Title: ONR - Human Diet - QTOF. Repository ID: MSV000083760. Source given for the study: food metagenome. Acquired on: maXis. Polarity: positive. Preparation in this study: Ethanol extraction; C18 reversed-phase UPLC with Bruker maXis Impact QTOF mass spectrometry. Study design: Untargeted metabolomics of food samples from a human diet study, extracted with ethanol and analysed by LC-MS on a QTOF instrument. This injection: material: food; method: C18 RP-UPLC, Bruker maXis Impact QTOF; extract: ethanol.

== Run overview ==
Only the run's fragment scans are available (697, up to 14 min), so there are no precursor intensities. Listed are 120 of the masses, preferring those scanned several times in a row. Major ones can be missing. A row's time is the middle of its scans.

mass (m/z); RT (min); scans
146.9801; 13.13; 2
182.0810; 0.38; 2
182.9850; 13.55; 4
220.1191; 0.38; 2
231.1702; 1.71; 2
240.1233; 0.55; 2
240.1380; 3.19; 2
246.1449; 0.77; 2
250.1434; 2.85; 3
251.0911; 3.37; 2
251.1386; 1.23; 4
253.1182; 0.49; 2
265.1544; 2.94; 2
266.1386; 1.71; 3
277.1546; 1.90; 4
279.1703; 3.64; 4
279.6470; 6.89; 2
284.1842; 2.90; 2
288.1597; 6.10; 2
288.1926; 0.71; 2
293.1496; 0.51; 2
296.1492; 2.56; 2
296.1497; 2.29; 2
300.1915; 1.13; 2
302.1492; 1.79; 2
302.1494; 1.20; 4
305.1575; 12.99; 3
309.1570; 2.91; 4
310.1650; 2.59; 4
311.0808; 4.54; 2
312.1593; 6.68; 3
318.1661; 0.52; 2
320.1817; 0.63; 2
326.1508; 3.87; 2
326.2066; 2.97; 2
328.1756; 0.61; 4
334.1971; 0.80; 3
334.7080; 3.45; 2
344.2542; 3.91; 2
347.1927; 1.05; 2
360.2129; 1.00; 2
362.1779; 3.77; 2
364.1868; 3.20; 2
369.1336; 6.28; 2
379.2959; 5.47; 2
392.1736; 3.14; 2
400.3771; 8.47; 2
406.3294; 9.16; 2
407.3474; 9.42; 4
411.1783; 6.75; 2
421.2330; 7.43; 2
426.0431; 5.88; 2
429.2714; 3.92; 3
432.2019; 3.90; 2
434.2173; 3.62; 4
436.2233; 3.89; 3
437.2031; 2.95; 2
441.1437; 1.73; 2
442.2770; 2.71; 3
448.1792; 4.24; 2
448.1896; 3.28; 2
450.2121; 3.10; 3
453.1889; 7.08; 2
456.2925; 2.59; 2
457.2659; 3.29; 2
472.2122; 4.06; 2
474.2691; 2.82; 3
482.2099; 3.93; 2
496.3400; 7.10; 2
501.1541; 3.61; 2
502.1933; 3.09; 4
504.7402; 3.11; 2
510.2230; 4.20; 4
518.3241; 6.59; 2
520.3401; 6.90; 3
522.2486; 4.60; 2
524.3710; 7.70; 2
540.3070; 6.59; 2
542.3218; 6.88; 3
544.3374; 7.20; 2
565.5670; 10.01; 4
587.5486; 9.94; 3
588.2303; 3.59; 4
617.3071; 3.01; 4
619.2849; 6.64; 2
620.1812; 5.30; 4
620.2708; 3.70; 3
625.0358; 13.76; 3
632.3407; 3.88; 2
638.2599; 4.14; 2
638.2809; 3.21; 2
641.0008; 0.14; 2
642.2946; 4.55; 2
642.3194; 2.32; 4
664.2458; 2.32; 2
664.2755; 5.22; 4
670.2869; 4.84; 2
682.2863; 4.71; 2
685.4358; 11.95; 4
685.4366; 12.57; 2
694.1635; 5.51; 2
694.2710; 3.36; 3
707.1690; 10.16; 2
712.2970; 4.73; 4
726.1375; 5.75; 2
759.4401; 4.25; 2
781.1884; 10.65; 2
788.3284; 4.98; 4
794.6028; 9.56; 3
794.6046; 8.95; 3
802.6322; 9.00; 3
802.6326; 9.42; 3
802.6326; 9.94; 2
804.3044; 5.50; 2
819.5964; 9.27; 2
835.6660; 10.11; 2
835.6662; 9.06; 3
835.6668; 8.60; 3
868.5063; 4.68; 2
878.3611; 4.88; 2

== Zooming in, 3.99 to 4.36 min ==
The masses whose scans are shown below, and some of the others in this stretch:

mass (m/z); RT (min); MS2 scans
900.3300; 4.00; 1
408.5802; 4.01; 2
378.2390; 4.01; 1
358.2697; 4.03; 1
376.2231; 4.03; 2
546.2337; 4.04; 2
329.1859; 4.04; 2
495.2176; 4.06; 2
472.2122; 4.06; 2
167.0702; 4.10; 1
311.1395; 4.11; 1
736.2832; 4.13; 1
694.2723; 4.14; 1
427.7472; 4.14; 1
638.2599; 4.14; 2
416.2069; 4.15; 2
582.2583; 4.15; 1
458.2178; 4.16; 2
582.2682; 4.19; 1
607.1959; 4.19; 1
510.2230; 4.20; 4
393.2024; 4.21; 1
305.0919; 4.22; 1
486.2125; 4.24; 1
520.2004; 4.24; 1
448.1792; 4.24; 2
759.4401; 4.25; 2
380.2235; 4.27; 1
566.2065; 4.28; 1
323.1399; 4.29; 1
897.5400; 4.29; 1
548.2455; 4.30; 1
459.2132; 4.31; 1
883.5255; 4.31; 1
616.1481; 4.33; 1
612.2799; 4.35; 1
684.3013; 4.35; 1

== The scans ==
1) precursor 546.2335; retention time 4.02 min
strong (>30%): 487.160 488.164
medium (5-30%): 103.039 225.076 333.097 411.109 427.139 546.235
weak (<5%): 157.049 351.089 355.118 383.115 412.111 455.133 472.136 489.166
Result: Neutral losses: C3H9N to 487.160. Small ions: 103.039 C4H7O3+.

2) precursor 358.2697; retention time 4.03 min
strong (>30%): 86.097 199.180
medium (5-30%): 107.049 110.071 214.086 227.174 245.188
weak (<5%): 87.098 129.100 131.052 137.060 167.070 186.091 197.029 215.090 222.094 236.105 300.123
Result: Ion C18H36N3O4+, likely [M+H]+ of C18H35N3O4; structure open. Estimated probability 0.93.
Fragment ions: 86.097 C5H12N+ | 107.049 C7H7O+ | 110.071 C5H8N3+ | 199.180 C11H23N2O+ (C7H13NO3 lost) | 227.174 C12H23N2O2+ (C6H13NO2 lost)
Chance of each structure for C18H35N3O4 [M+H]+: Leu-leu-leu, CC(C)CC(N)C(=O)NC(CC(C)C)C(=O)NC(CC(C)C)C(=O)O 15% | Ile-Ile-Ile, CCC(C)C(N)C(=O)NC(C(=O)NC(C(=O)O)C(C)CC)C(C)CC 4% | something else 81%

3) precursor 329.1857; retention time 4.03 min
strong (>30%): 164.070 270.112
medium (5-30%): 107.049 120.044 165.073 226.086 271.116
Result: Ion C19H25N2O3+, likely [M]+ of C19H25N2O3; structure open. Estimated probability 0.87. Class: Benzene and substituted derivatives.
Fragment ions: 107.049 C7H7O+ | 120.044 C7H6NO+ | 164.070 C9H10NO2+ (C10H15NO lost) | 226.086 C14H12NO2+ (C5H13NO lost) | 270.112 C16H16NO3+ (C3H9N lost)
Chance of each structure for C19H25N2O3 [M]+: C[N+](C)(C)CCOC(=O)c1ccc(NCc2ccccc2O)cc1 (in silico) 21% | something else 79%

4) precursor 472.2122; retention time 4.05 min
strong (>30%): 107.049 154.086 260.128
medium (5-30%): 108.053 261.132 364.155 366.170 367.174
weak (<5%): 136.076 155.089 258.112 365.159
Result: Tentative formulas, best first: C21H34N3O7S+ 0.10. Small ions: 154.086 C8H12NO2+, 107.049 C7H7O+.

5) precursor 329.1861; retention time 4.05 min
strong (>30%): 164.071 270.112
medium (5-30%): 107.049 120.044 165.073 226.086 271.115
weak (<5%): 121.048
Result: Ion C19H25N2O3+, likely [M]+ of C19H25N2O3; structure open. Estimated probability 0.87. Class: Benzene and substituted derivatives.
Fragment ions: 107.049 C7H7O+ | 120.044 C7H6NO+ | 164.071 C9H10NO2+ (C10H15NO lost) | 226.086 C14H12NO2+ (C5H13NO lost) | 270.112 C16H16NO3+ (C3H9N lost)
Chance of each structure for C19H25N2O3 [M]+: C[N+](C)(C)CCOC(=O)c1ccc(NCc2ccccc2O)cc1 (in silico) 21% | something else 79%

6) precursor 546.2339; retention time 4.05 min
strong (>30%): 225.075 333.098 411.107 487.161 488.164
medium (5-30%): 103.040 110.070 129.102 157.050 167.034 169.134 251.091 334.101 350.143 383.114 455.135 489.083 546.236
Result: Neutral losses: C3H9N to 487.161. Small ions: 169.134 C9H17N2O+.

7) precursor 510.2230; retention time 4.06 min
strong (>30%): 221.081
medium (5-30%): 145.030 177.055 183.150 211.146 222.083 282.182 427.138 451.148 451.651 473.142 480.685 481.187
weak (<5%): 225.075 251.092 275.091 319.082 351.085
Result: Tentative formulas, best first: C27H32N3O7+ 0.19. Neutral losses: C3H9N to 451.148.

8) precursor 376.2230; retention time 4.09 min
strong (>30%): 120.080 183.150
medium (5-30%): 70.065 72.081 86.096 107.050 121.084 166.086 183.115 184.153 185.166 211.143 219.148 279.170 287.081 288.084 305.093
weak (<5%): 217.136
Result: Ion C20H30N3O4+, likely [M+H]+ of C20H29N3O4; structure open. Estimated probability 0.80.
Fragment ions: 70.065 C4H8N+ | 72.081 C4H10N+ | 86.096 C5H12N+ | 107.050 C7H7O+ | 120.080 C8H10N+ | 166.086 C9H12NO2+ | 183.150 C10H19N2O+ (C10H11NO3 lost) | 211.143 C11H19N2O2+ (C9H11NO2 lost) | 219.148 C13H19N2O+ (C7H11NO3 lost) | 279.170 C15H23N2O3+ (C5H7NO lost)
Chance of each structure for C20H29N3O4 [M+H]+: Pro-Leu-Phe, CC(C)CC(NC(=O)C1CCCN1)C(=O)NC(Cc1ccccc1)C(=O)O 23% | Phe-Pro-Ile, CCC(C)C(NC(=O)C1CCCN1C(=O)C(N)Cc1ccccc1)C(=O)O 11% | something else 66%

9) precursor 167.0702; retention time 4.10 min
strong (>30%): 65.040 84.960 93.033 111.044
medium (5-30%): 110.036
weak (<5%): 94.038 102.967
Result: [M+H]+ of C9H10O3, probably 3-Ethoxy-4-hydroxybenzaldehyde, CCOc1cc(C=O)ccc1O. Estimated probability 0.80. Class: Organooxygen compounds.
Fragment ions: 93.033 C6H5O+ (C3H6O2 lost) | 111.044 C6H7O2+ (C3H4O lost)
Chance of each structure for C9H10O3 [M+H]+: 3-Ethoxy-4-hydroxybenzaldehyde, CCOc1cc(C=O)ccc1O 80% | something else 20%

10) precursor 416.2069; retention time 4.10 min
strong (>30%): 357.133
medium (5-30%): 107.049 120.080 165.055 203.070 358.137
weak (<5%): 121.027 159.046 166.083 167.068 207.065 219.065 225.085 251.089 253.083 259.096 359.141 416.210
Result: Tentative composition C23H30NO6+. Estimated probability 0.59.
Fragment ions: 107.049 C7H7O+ | 120.080 C8H10N+ | 165.055 C9H9O3+ | 203.070 C12H11O3+ | 357.133 C20H21O6+ (C3H9N lost) | 416.210 precursor

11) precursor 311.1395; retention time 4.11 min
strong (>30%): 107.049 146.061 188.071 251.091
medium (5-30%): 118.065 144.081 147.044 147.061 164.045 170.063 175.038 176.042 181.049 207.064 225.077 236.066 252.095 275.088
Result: Small ions: 144.081 C10H10N+, 118.065 C8H8N+.

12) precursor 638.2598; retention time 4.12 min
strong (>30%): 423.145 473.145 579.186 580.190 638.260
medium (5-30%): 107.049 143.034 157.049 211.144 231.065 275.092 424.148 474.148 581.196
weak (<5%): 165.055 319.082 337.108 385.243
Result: Neutral losses: C3H9N to 579.186. Small ions: 107.049 C7H7O+.

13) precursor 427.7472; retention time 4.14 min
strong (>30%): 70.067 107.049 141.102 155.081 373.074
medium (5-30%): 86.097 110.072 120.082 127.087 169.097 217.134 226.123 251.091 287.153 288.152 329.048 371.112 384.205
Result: Small ions: 155.081 C7H11N2O2+, 141.102 C7H13N2O+, 127.087 C6H11N2O+, 107.049 C7H7O+, 86.097 C5H12N+.

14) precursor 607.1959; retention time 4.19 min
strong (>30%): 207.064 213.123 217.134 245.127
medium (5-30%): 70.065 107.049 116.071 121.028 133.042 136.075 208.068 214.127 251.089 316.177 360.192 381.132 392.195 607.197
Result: Tentative formulas, best first: C28H35N2O11S+ 0.13. Small ions: 116.071 C5H10NO2+, 107.049 C7H7O+, 70.065 C4H8N+.

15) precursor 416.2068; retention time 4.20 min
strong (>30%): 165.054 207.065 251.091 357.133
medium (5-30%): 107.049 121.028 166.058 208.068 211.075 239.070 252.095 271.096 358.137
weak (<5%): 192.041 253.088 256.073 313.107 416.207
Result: Tentative composition C23H30NO6+. Estimated probability 0.55.
Fragment ions: 107.049 C7H7O+ | 121.028 C7H5O2+ | 165.054 C9H9O3+ | 207.065 C11H11O4+ | 211.075 C14H11O2+ | 239.070 C15H11O3+ (C8H19NO3 lost) | 251.091 C13H15O5+ (C10H15NO lost) | 271.096 C16H15O4+ (C7H15NO2 lost) | 357.133 C20H21O6+ (C3H9N lost) | 416.207 precursor

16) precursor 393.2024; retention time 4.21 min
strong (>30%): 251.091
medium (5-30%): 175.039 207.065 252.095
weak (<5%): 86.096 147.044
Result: No confident match or formula.

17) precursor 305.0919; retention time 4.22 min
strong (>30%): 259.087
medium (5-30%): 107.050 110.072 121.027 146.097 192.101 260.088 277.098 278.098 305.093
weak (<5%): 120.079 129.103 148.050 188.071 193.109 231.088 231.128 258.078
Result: Ion C18H13N2O3+, likely [M+H]+ of C18H12N2O3; structure open. Estimated probability 0.93.
Fragment ions: 107.050 C7H7O+ (C11H6N2O2 lost) | 121.027 C7H5O2+ (C11H8N2O lost) | 259.087 C17H11N2O+ (CH2O2 lost) | 277.098 C17H13N2O2+ (CO lost) | 305.093 precursor
Chance of each structure for C18H12N2O3 [M+H]+: O=C(O)c1cc2c([nH]c3ccccc32)c(-c2ccc(O)cc2)n1 47% | O=C(O)c1cc2c([nH]c3ccccc32)c(-c2cccc(O)c2)n1 13% | 6-phenoxy-9H-pyrido[3,4-b]indole-3-carboxylic acid, O=C(O)c1cc2c(cn1)[nH]c1ccc(Oc3ccccc3)cc12 5% | something else 35%

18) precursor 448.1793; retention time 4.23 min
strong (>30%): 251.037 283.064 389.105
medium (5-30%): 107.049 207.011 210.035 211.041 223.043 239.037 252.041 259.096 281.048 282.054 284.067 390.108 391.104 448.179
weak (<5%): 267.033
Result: Tentative composition C23H30NO6S+. Estimated probability 0.66.
Fragment ions: 107.049 C7H7O+ | 207.011 C10H7O3S+ | 223.043 C11H11O3S+ | 239.037 C11H11O4S+ | 251.037 C12H11O4S+ (C11H19NO2 lost) | 259.096 C15H15O4+ (C8H15NO2S lost) | 267.033 C12H11O5S+ (C11H19NO lost) | 281.048 C13H13O5S+ (C10H17NO lost) | 283.064 C13H15O5S+ (C10H15NO lost) | 389.105 C20H21O6S+ (C3H9N lost) | 448.179 precursor
Chance of each structure for C23H30NO6S [M]+: COc1cc(C=C(SCc2ccc(O)cc2)C(=O)OCC[N+](C)(C)C)cc(OC)c1O (in silico) 15% | something else 85%

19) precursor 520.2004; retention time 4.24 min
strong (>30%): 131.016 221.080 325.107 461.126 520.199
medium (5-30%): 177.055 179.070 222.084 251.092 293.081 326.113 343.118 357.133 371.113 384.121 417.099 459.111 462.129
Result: Tentative formulas, best first: C26H34NO8S+ 0.18. Neutral losses: C3H9N to 461.126.

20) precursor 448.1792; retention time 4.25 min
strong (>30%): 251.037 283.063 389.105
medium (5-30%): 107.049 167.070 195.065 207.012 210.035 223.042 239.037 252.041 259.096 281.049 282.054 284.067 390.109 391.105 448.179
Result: Tentative composition C23H30NO6S+. Estimated probability 0.66.
Fragment ions: 107.049 C7H7O+ | 167.070 C9H11O3+ | 195.065 C10H11O4+ | 207.012 C10H7O3S+ | 210.035 C10H10O3S+• | 223.042 C11H11O3S+ | 239.037 C11H11O4S+ | 251.037 C12H11O4S+ (C11H19NO2 lost) | 259.096 C15H15O4+ (C8H15NO2S lost) | 281.049 C13H13O5S+ (C10H17NO lost) | 282.054 C13H14O5S+• | 283.063 C13H15O5S+ (C10H15NO lost) | 389.105 C20H21O6S+ (C3H9N lost) | 448.179 precursor
Chance of each structure for C23H30NO6S [M]+: COc1cc(C=C(SCc2ccc(O)cc2)C(=O)OCC[N+](C)(C)C)cc(OC)c1O (in silico) 15% | something else 85%

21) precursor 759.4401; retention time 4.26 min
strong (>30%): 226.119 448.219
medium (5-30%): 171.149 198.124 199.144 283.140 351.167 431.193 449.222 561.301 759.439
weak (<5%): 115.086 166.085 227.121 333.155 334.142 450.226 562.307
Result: Ion C37H59N8O9+, likely [M+H]+ of C37H58N8O9; structure open. Estimated probability 0.92.
Fragment ions: 171.149 C9H19N2O+ | 198.124 C9H16N3O2+ | 199.144 C10H19N2O2+ | 226.119 C10H16N3O3+ | 431.193 C21H27N4O6+ | 448.219 C21H30N5O6+ | 759.439 precursor

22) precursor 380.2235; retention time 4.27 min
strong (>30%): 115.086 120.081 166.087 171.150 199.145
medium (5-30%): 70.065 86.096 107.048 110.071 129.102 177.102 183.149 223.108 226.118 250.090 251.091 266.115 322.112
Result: Small ions: 120.081 C8H10N+, 115.086 C5H11N2O+, 110.071 C5H8N3+, 86.096 C5H12N+, 70.065 C4H8N+.

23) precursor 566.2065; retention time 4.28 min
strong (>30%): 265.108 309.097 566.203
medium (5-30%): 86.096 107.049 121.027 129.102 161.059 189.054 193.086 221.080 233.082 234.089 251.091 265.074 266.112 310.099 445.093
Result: Small ions: 107.049 C7H7O+, 86.096 C5H12N+.

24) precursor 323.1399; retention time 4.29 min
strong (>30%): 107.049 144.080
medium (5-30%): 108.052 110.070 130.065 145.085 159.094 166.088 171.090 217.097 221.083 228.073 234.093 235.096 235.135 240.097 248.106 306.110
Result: Ion C19H19N2O3+, likely [M+H]+ of C19H18N2O3; structure open. Estimated probability 0.81.
Fragment ions: 107.049 C7H7O+ | 130.065 C9H8N+ (C10H11NO3 lost) | 144.080 C10H10N+ (C9H9NO3 lost) | 217.097 C12H13N2O2+ (C7H6O lost) | 221.083 C15H11NO+• | 248.106 C17H14NO+ (C2H5NO2 lost)
Chance of each structure for C19H18N2O3 [M+H]+: O=C(O)C1Cc2c([nH]c3ccccc23)CN1Cc1ccc(O)cc1 18% | O=C(OCc1ccc(O)cc1)C1NCCc2c1[nH]c1ccccc21 6% | something else 76%

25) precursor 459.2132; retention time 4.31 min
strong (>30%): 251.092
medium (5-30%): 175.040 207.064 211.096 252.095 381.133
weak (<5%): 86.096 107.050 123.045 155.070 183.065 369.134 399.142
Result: Tentative formulas, best first: C24H31N2O7+ 0.58. Top candidate: [M+H]+ of C24H30N2O7. Assuming C24H31N2O7+: assigned ions: 381.133 C22H21O6+, 251.092 C13H15O5+, 211.096 C11H15O4+, 207.064 C11H11O4+, 155.070 C8H11O3+.

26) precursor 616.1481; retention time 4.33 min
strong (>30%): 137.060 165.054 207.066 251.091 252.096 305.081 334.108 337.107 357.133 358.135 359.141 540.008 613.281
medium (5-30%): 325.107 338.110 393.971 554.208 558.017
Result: No confident match or formula.

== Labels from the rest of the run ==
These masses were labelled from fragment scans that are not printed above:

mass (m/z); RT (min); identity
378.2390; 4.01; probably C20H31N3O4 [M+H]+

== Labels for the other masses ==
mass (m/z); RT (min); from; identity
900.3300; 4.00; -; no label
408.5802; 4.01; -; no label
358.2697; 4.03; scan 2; probably C18H35N3O4 [M+H]+
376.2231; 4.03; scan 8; probably C20H29N3O4 [M+H]+
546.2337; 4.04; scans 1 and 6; no label
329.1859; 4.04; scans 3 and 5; probably C19H25N2O3 [M]+
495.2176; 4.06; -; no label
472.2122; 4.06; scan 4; no label
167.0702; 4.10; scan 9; likely 3-Ethoxy-4-hydroxybenzaldehyde, C9H10O3 [M+H]+
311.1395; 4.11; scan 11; no label
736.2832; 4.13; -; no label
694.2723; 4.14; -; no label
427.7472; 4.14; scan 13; no label
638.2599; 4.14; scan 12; no label
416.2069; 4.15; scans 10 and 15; tentatively C23H30NO6+
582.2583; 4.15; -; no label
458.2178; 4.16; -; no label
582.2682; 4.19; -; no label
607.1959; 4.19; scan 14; no label
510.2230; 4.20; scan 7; no label
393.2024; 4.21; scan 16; no label
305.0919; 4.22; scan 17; probably C18H12N2O3 [M+H]+
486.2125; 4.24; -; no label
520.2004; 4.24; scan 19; no label
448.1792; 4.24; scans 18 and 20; tentatively C23H30NO6S+
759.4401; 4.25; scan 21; probably C37H58N8O9 [M+H]+
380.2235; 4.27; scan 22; no label
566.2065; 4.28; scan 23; no label
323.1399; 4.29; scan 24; probably C19H18N2O3 [M+H]+
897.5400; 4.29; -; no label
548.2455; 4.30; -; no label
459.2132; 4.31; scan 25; no label
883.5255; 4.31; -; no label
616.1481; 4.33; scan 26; no label
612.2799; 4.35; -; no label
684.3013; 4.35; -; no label